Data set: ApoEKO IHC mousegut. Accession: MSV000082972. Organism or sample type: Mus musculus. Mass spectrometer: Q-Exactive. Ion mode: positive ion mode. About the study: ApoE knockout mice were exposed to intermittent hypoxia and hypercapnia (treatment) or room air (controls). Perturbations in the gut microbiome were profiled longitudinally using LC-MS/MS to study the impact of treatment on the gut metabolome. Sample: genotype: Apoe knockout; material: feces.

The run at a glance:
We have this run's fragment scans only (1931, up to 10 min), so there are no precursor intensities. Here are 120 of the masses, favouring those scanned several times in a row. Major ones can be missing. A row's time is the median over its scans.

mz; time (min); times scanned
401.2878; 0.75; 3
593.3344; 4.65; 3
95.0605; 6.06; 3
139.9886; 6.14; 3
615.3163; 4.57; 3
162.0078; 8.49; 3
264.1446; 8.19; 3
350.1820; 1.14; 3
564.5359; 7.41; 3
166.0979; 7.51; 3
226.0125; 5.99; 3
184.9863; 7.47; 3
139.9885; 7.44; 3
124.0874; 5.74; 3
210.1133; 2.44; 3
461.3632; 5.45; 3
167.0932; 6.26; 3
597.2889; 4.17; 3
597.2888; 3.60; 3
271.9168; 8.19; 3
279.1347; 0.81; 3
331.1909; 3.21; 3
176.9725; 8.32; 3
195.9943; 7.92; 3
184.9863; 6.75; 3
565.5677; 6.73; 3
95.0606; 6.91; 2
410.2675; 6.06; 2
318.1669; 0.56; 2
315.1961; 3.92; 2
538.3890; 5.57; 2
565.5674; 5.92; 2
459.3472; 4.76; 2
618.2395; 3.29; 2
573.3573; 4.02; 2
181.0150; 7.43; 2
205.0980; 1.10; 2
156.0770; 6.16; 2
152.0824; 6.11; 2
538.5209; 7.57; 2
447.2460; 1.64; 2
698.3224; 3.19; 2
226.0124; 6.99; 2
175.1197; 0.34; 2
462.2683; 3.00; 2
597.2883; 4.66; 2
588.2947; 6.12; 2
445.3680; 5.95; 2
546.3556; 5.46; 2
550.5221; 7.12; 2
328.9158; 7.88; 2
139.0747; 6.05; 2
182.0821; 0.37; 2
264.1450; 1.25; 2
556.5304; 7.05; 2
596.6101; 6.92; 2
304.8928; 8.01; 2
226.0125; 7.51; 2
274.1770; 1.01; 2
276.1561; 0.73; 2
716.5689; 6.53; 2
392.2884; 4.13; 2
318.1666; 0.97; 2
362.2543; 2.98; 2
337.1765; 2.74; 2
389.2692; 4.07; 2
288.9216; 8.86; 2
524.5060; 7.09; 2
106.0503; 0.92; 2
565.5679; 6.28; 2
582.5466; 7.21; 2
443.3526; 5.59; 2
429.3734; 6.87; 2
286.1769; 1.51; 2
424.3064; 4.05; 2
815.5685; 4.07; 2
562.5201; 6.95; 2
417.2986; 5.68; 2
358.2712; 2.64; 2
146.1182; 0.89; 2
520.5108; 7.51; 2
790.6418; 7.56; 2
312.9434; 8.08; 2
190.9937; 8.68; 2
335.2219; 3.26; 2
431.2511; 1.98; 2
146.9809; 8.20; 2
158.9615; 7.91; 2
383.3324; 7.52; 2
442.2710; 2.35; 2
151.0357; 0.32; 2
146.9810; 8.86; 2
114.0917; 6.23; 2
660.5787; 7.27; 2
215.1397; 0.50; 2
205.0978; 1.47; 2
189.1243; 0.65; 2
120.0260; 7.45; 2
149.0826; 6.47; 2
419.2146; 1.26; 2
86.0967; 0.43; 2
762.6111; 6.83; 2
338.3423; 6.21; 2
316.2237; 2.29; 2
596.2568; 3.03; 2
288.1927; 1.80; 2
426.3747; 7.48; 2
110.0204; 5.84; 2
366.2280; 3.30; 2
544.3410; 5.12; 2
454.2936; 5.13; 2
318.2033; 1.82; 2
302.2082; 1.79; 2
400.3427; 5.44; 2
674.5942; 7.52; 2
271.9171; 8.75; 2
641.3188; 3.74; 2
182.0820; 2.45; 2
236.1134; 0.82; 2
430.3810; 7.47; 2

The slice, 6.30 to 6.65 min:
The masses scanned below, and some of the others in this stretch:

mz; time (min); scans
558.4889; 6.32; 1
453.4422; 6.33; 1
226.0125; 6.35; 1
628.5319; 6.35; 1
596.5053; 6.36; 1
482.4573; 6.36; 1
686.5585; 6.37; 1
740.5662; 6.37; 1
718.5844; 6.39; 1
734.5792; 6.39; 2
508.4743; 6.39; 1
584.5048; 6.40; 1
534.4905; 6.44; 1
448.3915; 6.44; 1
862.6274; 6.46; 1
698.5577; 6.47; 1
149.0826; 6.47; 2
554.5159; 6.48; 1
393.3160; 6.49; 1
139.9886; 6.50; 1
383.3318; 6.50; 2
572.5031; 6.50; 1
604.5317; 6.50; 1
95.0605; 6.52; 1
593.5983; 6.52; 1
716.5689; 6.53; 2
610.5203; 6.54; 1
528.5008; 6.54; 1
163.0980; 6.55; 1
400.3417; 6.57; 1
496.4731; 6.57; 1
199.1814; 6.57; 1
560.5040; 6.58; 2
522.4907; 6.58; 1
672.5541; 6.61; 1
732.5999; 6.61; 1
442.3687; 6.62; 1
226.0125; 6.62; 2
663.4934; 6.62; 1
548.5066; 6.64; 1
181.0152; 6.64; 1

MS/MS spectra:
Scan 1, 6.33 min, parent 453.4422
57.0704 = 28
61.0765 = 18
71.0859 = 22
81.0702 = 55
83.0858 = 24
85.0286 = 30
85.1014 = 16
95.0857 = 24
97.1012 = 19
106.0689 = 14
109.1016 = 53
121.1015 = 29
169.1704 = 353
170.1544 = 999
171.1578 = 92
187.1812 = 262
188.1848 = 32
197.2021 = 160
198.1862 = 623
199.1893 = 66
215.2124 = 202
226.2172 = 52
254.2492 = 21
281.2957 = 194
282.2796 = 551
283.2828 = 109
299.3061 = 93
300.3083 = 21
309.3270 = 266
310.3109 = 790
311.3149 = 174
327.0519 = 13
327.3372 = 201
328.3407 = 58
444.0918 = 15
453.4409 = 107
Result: Likely formula C28H56N2O2 ([M+H]+, ion C28H57N2O2+). Estimated probability 0.99.
Possible structures for C28H56N2O2 [M+H]+ (probability): N-[2-(octanoylamino)ethyl]octadecanamide, CCCCCCCCCCCCCCCCCC(=O)NCCNC(=O)CCCCCCC: 48% | CCCCCCCCCCCCCCCC(=O)NCCNC(=O)CCCCCCCCC (in silico): 3% | not listed: 49%
Assigned peaks: 453.4409 precursor | 327.3372 C20H43N2O+ | 310.3109 C20H40NO+ | 309.3270 C20H41N2+ | 299.3061 C18H39N2O+ | 282.2796 C18H36NO+ | 281.2957 C18H37N2+ | 226.2172 C14H28NO+ | 215.2124 C12H27N2O+ | 198.1862 C12H24NO+ | 197.2021 C12H25N2+ | 187.1812 C10H23N2O+ | 170.1544 C10H20NO+ | 169.1704 C10H21N2+ | 109.1016 C8H13+ | 81.0702 C6H9+

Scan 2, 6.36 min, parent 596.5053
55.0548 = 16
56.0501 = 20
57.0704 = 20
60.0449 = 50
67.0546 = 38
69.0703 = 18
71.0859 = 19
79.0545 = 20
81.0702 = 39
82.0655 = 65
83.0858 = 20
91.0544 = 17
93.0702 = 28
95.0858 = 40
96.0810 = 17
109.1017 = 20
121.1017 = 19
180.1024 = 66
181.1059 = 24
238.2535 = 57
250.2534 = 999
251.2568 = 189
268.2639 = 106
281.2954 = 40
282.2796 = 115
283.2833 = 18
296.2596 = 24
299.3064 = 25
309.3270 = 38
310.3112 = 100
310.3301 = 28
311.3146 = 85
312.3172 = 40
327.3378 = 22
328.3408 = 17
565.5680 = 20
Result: Low-mass fragments fit 82.0655 C5H8N+, 60.0449 C2H6NO+.

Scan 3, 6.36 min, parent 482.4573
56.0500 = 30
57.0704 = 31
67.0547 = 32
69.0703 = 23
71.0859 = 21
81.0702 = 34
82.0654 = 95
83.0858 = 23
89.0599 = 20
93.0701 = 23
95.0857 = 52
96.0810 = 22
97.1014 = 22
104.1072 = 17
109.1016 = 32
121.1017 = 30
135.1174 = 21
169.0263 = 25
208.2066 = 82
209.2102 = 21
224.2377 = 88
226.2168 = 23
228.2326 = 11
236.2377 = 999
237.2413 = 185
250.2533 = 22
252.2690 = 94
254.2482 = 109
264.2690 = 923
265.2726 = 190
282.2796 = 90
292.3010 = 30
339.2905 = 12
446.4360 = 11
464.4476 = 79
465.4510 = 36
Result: Fragments are those of a ceramide. Mass fits Cer 30:1;O2, C30H59NO3, as [M+H]+. Only the total of carbons and double bonds is known.
Assigned peaks: 464.4476 C30H58NO2+ | 282.2796 C18H36NO+ | 264.2690 C18H34N+ | 254.2482 C16H32NO+ | 252.2690 C17H34N+ | 236.2377 C16H30N+ | 224.2377 C15H30N+ | 208.2066 C14H26N+ | 95.0857 C7H11+ | 82.0654 C5H8N+

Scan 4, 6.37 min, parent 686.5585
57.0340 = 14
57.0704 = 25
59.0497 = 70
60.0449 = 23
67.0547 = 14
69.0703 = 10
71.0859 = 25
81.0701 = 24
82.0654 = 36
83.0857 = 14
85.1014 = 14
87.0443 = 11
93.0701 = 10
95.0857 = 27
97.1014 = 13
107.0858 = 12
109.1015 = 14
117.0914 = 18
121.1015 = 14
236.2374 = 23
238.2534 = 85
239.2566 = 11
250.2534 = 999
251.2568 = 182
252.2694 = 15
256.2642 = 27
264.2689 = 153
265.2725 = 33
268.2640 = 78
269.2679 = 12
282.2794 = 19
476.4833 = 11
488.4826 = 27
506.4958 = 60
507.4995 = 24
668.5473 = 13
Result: Tentatively the lipid HexCer 33:1;O2 (C39H75NO8, [M+H]+). Estimated probability 0.54.
Assigned peaks: 506.4958 C33H64NO2+ | 268.2640 C17H34NO+ | 264.2689 C18H34N+ | 250.2534 C17H32N+ | 238.2534 C16H32N+ | 59.0497 C3H7O+

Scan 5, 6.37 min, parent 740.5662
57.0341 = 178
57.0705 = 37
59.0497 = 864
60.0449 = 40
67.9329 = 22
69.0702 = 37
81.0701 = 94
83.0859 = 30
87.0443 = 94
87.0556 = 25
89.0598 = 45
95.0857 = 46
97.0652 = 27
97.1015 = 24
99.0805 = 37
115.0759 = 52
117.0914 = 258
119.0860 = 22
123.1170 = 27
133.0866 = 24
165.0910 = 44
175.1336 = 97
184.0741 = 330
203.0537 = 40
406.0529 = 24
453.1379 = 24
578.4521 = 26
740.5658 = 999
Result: Low-mass fragments fit 117.0914 C6H13O2+, 115.0759 C6H11O2+, 95.0857 C7H11+, 89.0598 C4H9O2+, 87.0443 C4H7O2+, 81.0701 C6H9+, 59.0497 C3H7O+, 57.0341 C3H5O+. Ranked ion formulas (unconfirmed): C40H79NNaO9+ 0.24.

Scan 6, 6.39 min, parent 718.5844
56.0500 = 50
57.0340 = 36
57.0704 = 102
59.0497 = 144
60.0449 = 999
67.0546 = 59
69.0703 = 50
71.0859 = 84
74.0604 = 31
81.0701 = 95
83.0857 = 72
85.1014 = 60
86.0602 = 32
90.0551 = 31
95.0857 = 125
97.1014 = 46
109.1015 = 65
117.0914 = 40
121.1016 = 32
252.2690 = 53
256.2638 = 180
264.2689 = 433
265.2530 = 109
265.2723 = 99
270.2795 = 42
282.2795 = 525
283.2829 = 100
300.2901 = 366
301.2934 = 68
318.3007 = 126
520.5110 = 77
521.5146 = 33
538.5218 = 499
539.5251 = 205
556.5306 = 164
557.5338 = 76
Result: Likely formula C40H79NO9 ([M+H]+, ion C40H80NO9+). Estimated probability 0.98. Likely class: Fatty Acyls.
Assigned peaks: 556.5306 C34H70NO4+ | 538.5218 C34H68NO3+ | 520.5110 C34H66NO2+ | 318.3007 C18H40NO3+ | 300.2901 C18H38NO2+ | 282.2795 C18H36NO+ | 270.2795 C17H36NO+ | 265.2530 C18H33O+ | 264.2689 C18H34N+ | 256.2638 C16H34NO+ | 252.2690 C17H34N+ | 117.0914 C6H13O2+ | 109.1015 C8H13+ | 97.1014 C7H13+ | 95.0857 C7H11+ | 85.1014 C6H13+ | 83.0857 C6H11+ | 81.0701 C6H9+ | 71.0859 C5H11+ | 69.0703 C5H9+ | 67.0546 C5H7+ | 60.0449 C2H6NO+ | 59.0497 C3H7O+ | 57.0704 C4H9+ | 56.0500 C3H6N+

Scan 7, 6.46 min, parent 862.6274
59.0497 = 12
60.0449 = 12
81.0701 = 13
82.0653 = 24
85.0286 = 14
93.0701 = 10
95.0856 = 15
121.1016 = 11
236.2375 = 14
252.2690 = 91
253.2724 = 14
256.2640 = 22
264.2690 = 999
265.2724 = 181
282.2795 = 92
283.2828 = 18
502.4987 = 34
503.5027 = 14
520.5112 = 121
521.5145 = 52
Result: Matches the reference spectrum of Hex2Cer 18:1;O2/16:0: C46H87NO13, ion [M+H]+. (dihexosylceramide).
Assigned peaks: 520.5112 C34H66NO2+ | 502.4987 C34H64NO+ | 282.2795 C18H36NO+ | 264.2690 C18H34N+ | 256.2640 C16H34NO+ | 252.2690 C17H34N+ | 95.0856 C7H11+ | 93.0701 C7H9+ | 85.0286 C4H5O2+ | 82.0653 C5H8N+

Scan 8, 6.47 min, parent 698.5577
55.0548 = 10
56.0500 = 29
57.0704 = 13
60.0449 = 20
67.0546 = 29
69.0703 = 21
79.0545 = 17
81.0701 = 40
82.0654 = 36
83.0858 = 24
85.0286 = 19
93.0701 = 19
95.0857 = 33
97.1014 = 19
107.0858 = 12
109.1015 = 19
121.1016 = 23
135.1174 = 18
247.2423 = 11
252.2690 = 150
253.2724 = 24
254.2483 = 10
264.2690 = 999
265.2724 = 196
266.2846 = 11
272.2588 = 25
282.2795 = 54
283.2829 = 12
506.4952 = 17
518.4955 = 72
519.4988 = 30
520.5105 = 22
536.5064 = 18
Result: Fragments are those of a hexosylceramide. Mass fits HexCer 18:1;O2/16:1, C40H75NO8, as [M+H]+.
Assigned peaks: 518.4955 C34H64NO2+ | 282.2795 C18H36NO+ | 264.2690 C18H34N+ | 252.2690 C17H34N+ | 81.0701 C6H9+

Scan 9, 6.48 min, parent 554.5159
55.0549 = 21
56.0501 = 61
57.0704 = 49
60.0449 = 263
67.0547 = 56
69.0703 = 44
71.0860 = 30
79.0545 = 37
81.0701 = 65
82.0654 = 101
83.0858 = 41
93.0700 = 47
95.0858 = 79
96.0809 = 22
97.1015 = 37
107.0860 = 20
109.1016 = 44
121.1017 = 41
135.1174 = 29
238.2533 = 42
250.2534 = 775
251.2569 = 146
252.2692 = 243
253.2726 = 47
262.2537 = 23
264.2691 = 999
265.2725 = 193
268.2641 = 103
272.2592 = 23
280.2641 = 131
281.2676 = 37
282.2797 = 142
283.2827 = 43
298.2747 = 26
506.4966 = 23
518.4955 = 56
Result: The ion is C34H68NO4+. Estimated probability 1.00.
Assigned peaks: 518.4955 C34H64NO2+ | 282.2797 C18H36NO+ | 280.2641 C18H34NO+ | 268.2641 C17H34NO+ | 264.2691 C18H34N+ | 252.2692 C17H34N+ | 250.2534 C17H32N+ | 238.2533 C16H32N+ | 121.1017 C9H13+ | 109.1016 C8H13+ | 95.0858 C7H11+ | 93.0700 C7H9+ | 83.0858 C6H11+ | 82.0654 C5H8N+ | 81.0701 C6H9+ | 69.0703 C5H9+ | 67.0547 C5H7+ | 60.0449 C2H6NO+ | 57.0704 C4H9+ | 56.0501 C3H6N+

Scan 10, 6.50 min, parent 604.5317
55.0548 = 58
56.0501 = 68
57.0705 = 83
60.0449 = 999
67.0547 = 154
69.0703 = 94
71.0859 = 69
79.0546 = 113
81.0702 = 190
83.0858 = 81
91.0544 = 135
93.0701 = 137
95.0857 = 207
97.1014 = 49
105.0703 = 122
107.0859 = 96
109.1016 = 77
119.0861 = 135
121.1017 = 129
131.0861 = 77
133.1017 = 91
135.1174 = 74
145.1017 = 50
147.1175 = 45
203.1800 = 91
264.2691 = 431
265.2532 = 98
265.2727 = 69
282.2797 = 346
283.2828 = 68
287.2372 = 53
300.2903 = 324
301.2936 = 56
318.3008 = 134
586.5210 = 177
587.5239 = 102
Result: Tentatively the lipid Cer 38:4;O3 (C38H69NO4, [M+H]+). Estimated probability 0.59.
Assigned peaks: 586.5210 C38H68NO3+ | 318.3008 C18H40NO3+ | 300.2903 C18H38NO2+ | 287.2372 C20H31O+ | 282.2797 C18H36NO+ | 265.2532 C18H33O+ | 264.2691 C18H34N+ | 203.1800 C15H23+ | 147.1175 C11H15+ | 145.1017 C11H13+ | 135.1174 C10H15+ | 133.1017 C10H13+ | 131.0861 C10H11+ | 121.1017 C9H13+ | 119.0861 C9H11+ | 109.1016 C8H13+ | 107.0859 C8H11+ | 105.0703 C8H9+ | 97.1014 C7H13+ | 95.0857 C7H11+ | 93.0701 C7H9+ | 91.0544 C7H7+ | 83.0858 C6H11+ | 81.0702 C6H9+ | 79.0546 C6H7+ | 71.0859 C5H11+ | 69.0703 C5H9+ | 67.0547 C5H7+ | 60.0449 C2H6NO+ | 57.0705 C4H9+ | 56.0501 C3H6N+ | 55.0548 C4H7+

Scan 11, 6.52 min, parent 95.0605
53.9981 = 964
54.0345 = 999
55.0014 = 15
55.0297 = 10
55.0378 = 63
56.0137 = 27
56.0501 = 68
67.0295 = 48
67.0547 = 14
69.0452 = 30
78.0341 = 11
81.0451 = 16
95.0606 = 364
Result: The ion is C5H7N2+. Estimated probability 1.00.
Assigned peaks: 95.0606 precursor | 67.0295 C3H3N2+ | 56.0501 C3H6N+ | 54.0345 C3H4N+

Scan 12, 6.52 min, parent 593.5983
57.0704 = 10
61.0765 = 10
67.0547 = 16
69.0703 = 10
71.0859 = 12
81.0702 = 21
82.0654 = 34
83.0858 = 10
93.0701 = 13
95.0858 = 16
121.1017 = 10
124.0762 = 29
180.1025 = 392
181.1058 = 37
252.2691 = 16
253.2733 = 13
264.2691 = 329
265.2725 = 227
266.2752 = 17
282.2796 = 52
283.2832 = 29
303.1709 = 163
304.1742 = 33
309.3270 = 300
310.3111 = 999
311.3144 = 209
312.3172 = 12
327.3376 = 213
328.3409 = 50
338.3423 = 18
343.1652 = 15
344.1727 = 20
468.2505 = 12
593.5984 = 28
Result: Likely formula C38H76N2O2 ([M+H]+, ion C38H77N2O2+). Estimated probability 0.92.
Possible structures for C38H76N2O2 [M+H]+ (probability): CCCCCCCCCCCCCCCCCC(=O)NCCNC(=O)CCCCCCCCCCCCCCCCC: 41% | N-(2-aminoethyl)-N-octadecanoyloctadecanamide, CCCCCCCCCCCCCCCCCC(=O)N(CCN)C(=O)CCCCCCCCCCCCCCCCC: 12% | not listed: 47%
Assigned peaks: 593.5984 precursor | 327.3376 C20H43N2O+ | 310.3111 C20H40NO+ | 309.3270 C20H41N2+ | 282.2796 C18H36NO+ | 264.2691 C18H34N+

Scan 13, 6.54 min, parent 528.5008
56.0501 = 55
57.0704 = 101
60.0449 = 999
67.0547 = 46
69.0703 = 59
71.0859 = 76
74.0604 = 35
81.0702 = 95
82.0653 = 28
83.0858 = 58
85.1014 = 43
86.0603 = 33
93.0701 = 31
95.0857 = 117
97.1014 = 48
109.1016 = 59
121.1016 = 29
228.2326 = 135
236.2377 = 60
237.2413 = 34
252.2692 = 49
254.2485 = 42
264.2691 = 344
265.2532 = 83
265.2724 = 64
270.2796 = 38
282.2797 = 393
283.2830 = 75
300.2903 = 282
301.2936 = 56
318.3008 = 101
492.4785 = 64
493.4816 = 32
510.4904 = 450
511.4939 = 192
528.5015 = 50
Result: Likely formula C32H65NO4 ([M+H]+, ion C32H66NO4+). Estimated probability 0.99. Likely class: Sphingolipids.
Assigned peaks: 528.5015 precursor | 510.4904 C32H64NO3+ | 492.4785 C32H62NO2+ | 318.3008 C18H40NO3+ | 300.2903 C18H38NO2+ | 282.2797 C18H36NO+ | 265.2532 C18H33O+ | 264.2691 C18H34N+ | 254.2485 C16H32NO+ | 252.2692 C17H34N+ | 236.2377 C16H30N+ | 228.2326 C14H30NO+ | 109.1016 C8H13+ | 97.1014 C7H13+ | 95.0857 C7H11+ | 85.1014 C6H13+ | 83.0858 C6H11+ | 81.0702 C6H9+ | 71.0859 C5H11+ | 69.0703 C5H9+ | 67.0547 C5H7+ | 60.0449 C2H6NO+ | 57.0704 C4H9+ | 56.0501 C3H6N+

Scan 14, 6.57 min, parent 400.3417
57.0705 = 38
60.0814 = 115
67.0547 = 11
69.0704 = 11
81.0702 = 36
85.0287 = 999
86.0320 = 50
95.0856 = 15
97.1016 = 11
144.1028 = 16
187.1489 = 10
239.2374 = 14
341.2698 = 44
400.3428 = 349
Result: The ion is C23H46NO4+. Estimated probability 1.00. Likely class: Fatty Acyls.
Assigned peaks: 400.3428 precursor | 341.2698 C20H37O4+ | 85.0287 C4H5O2+ | 60.0814 C3H10N+

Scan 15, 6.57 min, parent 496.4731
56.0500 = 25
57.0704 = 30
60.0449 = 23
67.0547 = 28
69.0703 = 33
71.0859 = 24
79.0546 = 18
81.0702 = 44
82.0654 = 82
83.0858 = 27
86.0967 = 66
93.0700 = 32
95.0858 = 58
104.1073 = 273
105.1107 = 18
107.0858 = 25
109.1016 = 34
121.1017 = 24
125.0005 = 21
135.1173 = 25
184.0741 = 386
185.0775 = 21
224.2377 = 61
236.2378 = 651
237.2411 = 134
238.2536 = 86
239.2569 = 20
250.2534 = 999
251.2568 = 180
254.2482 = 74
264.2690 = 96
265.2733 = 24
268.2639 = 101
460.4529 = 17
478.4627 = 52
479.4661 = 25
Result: Low-mass fragments fit 104.1073 C5H14NO+, 95.0858 C7H11+, 86.0967 C5H12N+, 82.0654 C5H8N+.

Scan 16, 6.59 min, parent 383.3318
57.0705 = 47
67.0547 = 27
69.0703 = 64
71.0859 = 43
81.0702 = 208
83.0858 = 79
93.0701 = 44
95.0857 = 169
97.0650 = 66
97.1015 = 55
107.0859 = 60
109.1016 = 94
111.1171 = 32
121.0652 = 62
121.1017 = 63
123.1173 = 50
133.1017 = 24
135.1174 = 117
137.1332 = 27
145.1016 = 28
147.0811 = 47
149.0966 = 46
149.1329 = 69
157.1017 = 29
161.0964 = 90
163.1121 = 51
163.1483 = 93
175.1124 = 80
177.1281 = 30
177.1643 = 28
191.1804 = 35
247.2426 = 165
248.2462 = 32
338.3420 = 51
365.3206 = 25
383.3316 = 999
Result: Likely formula C27H42O ([M+H]+, ion C27H43O+). Estimated probability 0.82. Likely class: Steroids and steroid derivatives.
Possible structures for C27H42O [M+H]+ (probability): 3,5-cholestadien-7-one, CC(C)CCCC(C)C1CCC2C3C(=O)C=C4C=CCCC4(C)C3CCC12C: 20% | CC(C)CCCC(C)C1CCC2C3=CC=C4CC(=O)CCC4(C)C3CCC21C: 18% | not listed: 62%
Assigned peaks: 383.3316 precursor | 365.3206 C27H41+ | 247.2426 C18H31+ | 191.1804 C14H23+ | 177.1643 C13H21+ | 177.1281 C12H17O+ | 175.1124 C12H15O+ | 163.1483 C12H19+ | 163.1121 C11H15O+ | 161.0964 C11H13O+ | 157.1017 C12H13+ | 149.1329 C11H17+ | 149.0966 C10H13O+ | 147.0811 C10H11O+ | 145.1016 C11H13+ | 137.1332 C10H17+ | 135.1174 C10H15+ | 133.1017 C10H13+ | 123.1173 C9H15+ | 121.1017 C9H13+ | 121.0652 C8H9O+ | 111.1171 C8H15+ | 109.1016 C8H13+ | 107.0859 C8H11+ | 97.1015 C7H13+ | 97.0650 C6H9O+ | 95.0857 C7H11+ | 93.0701 C7H9+ | 83.0858 C6H11+ | 81.0702 C6H9+ | 71.0859 C5H11+ | 69.0703 C5H9+ | 67.0547 C5H7+ | 57.0705 C4H9+

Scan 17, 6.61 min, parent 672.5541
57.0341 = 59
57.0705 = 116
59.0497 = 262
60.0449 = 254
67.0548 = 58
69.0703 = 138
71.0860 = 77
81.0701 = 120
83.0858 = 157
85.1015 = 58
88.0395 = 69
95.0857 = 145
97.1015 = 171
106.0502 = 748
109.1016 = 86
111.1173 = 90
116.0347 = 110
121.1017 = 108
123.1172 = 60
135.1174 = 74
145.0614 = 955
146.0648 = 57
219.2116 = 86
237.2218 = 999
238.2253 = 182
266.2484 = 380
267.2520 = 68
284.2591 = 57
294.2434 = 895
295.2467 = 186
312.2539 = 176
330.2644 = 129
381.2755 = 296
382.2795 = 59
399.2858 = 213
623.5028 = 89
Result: Likely formula C37H70N2O7 ([M+NH4]+, ion C37H74N3O7+). Estimated probability 0.99. Likely class: Carboxylic acids and derivatives.
Possible structures for C37H70N2O7 [M+NH4]+ (probability): CCCCCCCCCCCCCCCC(=O)OC(CCCCCCCC)CCCCCCC(=O)NCC(=O)NC(CO)C(=O)O: 5% | CC(C)CCCCCCCCCCCCC(=O)OC(CCCCCCCCCCC(C)C)CC(=O)NCC(=O)NC(CO)C(=O)O (in silico): 5% | CCCCCCCCCCCCCCCC(=O)OC(CCCCCCCCCCCCC)CC(=O)NCC(=O)NC(CO)C(=O)O (in silico): 4% | not listed: 86%
Assigned peaks: 623.5028 C36H67N2O6+ | 399.2858 C21H39N2O5+ | 330.2644 C18H36NO4+ | 312.2539 C18H34NO3+ | 294.2434 C18H32NO2+ | 284.2591 C17H34NO2+ | 266.2484 C17H32NO+ | 237.2218 C16H29O+ | 219.2116 C16H27+ | 145.0614 C5H9N2O3+ | 135.1174 C10H15+ | 123.1172 C9H15+ | 121.1017 C9H13+ | 116.0347 C4H6NO3+ | 111.1173 C8H15+ | 109.1016 C8H13+ | 106.0502 C3H8NO3+ | 97.1015 C7H13+ | 95.0857 C7H11+ | 88.0395 C3H6NO2+ | 85.1015 C6H13+ | 83.0858 C6H11+ | 81.0701 C6H9+ | 71.0860 C5H11+ | 69.0703 C5H9+ | 67.0548 C5H7+ | 60.0449 C2H6NO+ | 59.0497 C3H7O+ | 57.0705 C4H9+ | 57.0341 C3H5O+

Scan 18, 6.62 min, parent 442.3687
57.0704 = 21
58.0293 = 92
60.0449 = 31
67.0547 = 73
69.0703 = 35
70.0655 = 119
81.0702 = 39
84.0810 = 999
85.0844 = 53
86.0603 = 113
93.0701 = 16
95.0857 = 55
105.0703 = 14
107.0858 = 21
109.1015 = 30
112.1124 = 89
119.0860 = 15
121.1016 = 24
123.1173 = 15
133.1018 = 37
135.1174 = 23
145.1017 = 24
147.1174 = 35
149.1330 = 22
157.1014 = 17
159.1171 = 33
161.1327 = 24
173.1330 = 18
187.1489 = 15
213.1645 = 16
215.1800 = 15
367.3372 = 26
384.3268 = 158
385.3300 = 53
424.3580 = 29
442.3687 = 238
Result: Likely formula C29H47NO2 ([M+H]+, ion C29H48NO2+). Estimated probability 0.81.
Possible structures for C29H47NO2 [M+H]+ (probability): COC1CCC2(C)C(CCC3C4CCC5(CC(C)=C4CC32)OC2CC(C)CNC2C5C)C1: 15% | CC(CC1CCCCN(C)C1=O)C1CCC2C3CC=C4CC(O)CCC4(C)C3CCC12C: 10% | CCN1CCCC(CC(C)C2CCC3C4CC=C5CC(O)CCC5(C)C4CCC23C)C1=O: 6% | CC1=C2CC3C(CCC4CC(C)CCC43C)C2CCC2(C1)OC1CC(C)CN(O)C1C2C: 4% | CC(=O)OC1CCC2(C)C(=CCC3C2CCC2(C)C(C(C)C4CCC(C)CN4)CCC32)C1 (in silico): 3% | not listed: 62%
Assigned peaks: 442.3687 precursor | 384.3268 C26H42NO+ | 112.1124 C7H14N+ | 95.0857 C7H11+ | 86.0603 C4H8NO+ | 84.0810 C5H10N+ | 70.0655 C4H8N+ | 67.0547 C5H7+ | 58.0293 C2H4NO+

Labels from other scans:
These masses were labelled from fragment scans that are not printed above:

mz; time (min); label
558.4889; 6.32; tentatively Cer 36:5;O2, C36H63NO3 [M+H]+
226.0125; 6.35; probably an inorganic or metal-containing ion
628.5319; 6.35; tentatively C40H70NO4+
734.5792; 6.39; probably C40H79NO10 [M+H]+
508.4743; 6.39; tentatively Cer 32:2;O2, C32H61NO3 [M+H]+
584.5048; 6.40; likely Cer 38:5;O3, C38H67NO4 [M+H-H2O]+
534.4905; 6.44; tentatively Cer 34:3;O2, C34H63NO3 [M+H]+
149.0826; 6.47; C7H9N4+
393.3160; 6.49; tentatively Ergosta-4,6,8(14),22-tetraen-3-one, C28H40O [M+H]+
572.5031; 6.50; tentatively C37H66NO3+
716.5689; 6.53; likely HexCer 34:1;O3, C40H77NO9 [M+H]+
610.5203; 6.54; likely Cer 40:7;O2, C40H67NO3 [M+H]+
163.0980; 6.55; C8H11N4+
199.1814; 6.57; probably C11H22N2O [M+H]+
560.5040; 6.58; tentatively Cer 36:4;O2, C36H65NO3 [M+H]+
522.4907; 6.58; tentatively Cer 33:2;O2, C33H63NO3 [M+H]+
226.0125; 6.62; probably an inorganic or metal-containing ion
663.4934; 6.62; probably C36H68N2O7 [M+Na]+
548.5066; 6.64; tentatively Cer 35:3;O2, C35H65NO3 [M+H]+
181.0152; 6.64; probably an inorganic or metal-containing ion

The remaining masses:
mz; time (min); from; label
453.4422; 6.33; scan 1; probably C28H56N2O2 [M+H]+
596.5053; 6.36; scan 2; unlabelled
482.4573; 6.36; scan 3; Cer 30:1;O2, C30H59NO3 [M+H]+
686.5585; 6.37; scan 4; tentatively HexCer 33:1;O2, C39H75NO8 [M+H]+
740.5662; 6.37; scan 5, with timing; probably [M+Na]+ of the molecule that gives 718.5844 (C40H79NO9)
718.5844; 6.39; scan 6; probably C40H79NO9 [M+H]+
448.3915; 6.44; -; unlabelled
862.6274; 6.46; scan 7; putatively Hex2Cer 18:1;O2/16:0, C46H87NO13 [M+H]+
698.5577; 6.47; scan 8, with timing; HexCer 18:1;O2/16:1, C40H75NO8 [M+H]+, though it may just be [M+H-H2O]+ of the molecule that gives 716.5689 (likely HexCer 34:1;O3)
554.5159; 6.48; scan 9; C34H68NO4+
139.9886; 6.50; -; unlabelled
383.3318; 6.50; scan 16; probably C27H42O [M+H]+
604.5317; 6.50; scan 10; tentatively Cer 38:4;O3, C38H69NO4 [M+H]+
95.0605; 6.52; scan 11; C5H7N2+
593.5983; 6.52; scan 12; probably C38H76N2O2 [M+H]+
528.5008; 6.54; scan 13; probably C32H65NO4 [M+H]+
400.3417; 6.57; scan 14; C23H46NO4+
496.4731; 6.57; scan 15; unlabelled
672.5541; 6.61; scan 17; probably C37H70N2O7 [M+NH4]+
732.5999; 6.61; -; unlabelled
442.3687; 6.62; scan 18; probably C29H47NO2 [M+H]+

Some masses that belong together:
- At 6.39 min, 2 masses probably come from one molecule, C40H79NO9: 718.5844 [M+H]+ and 740.5662 [M+Na]+.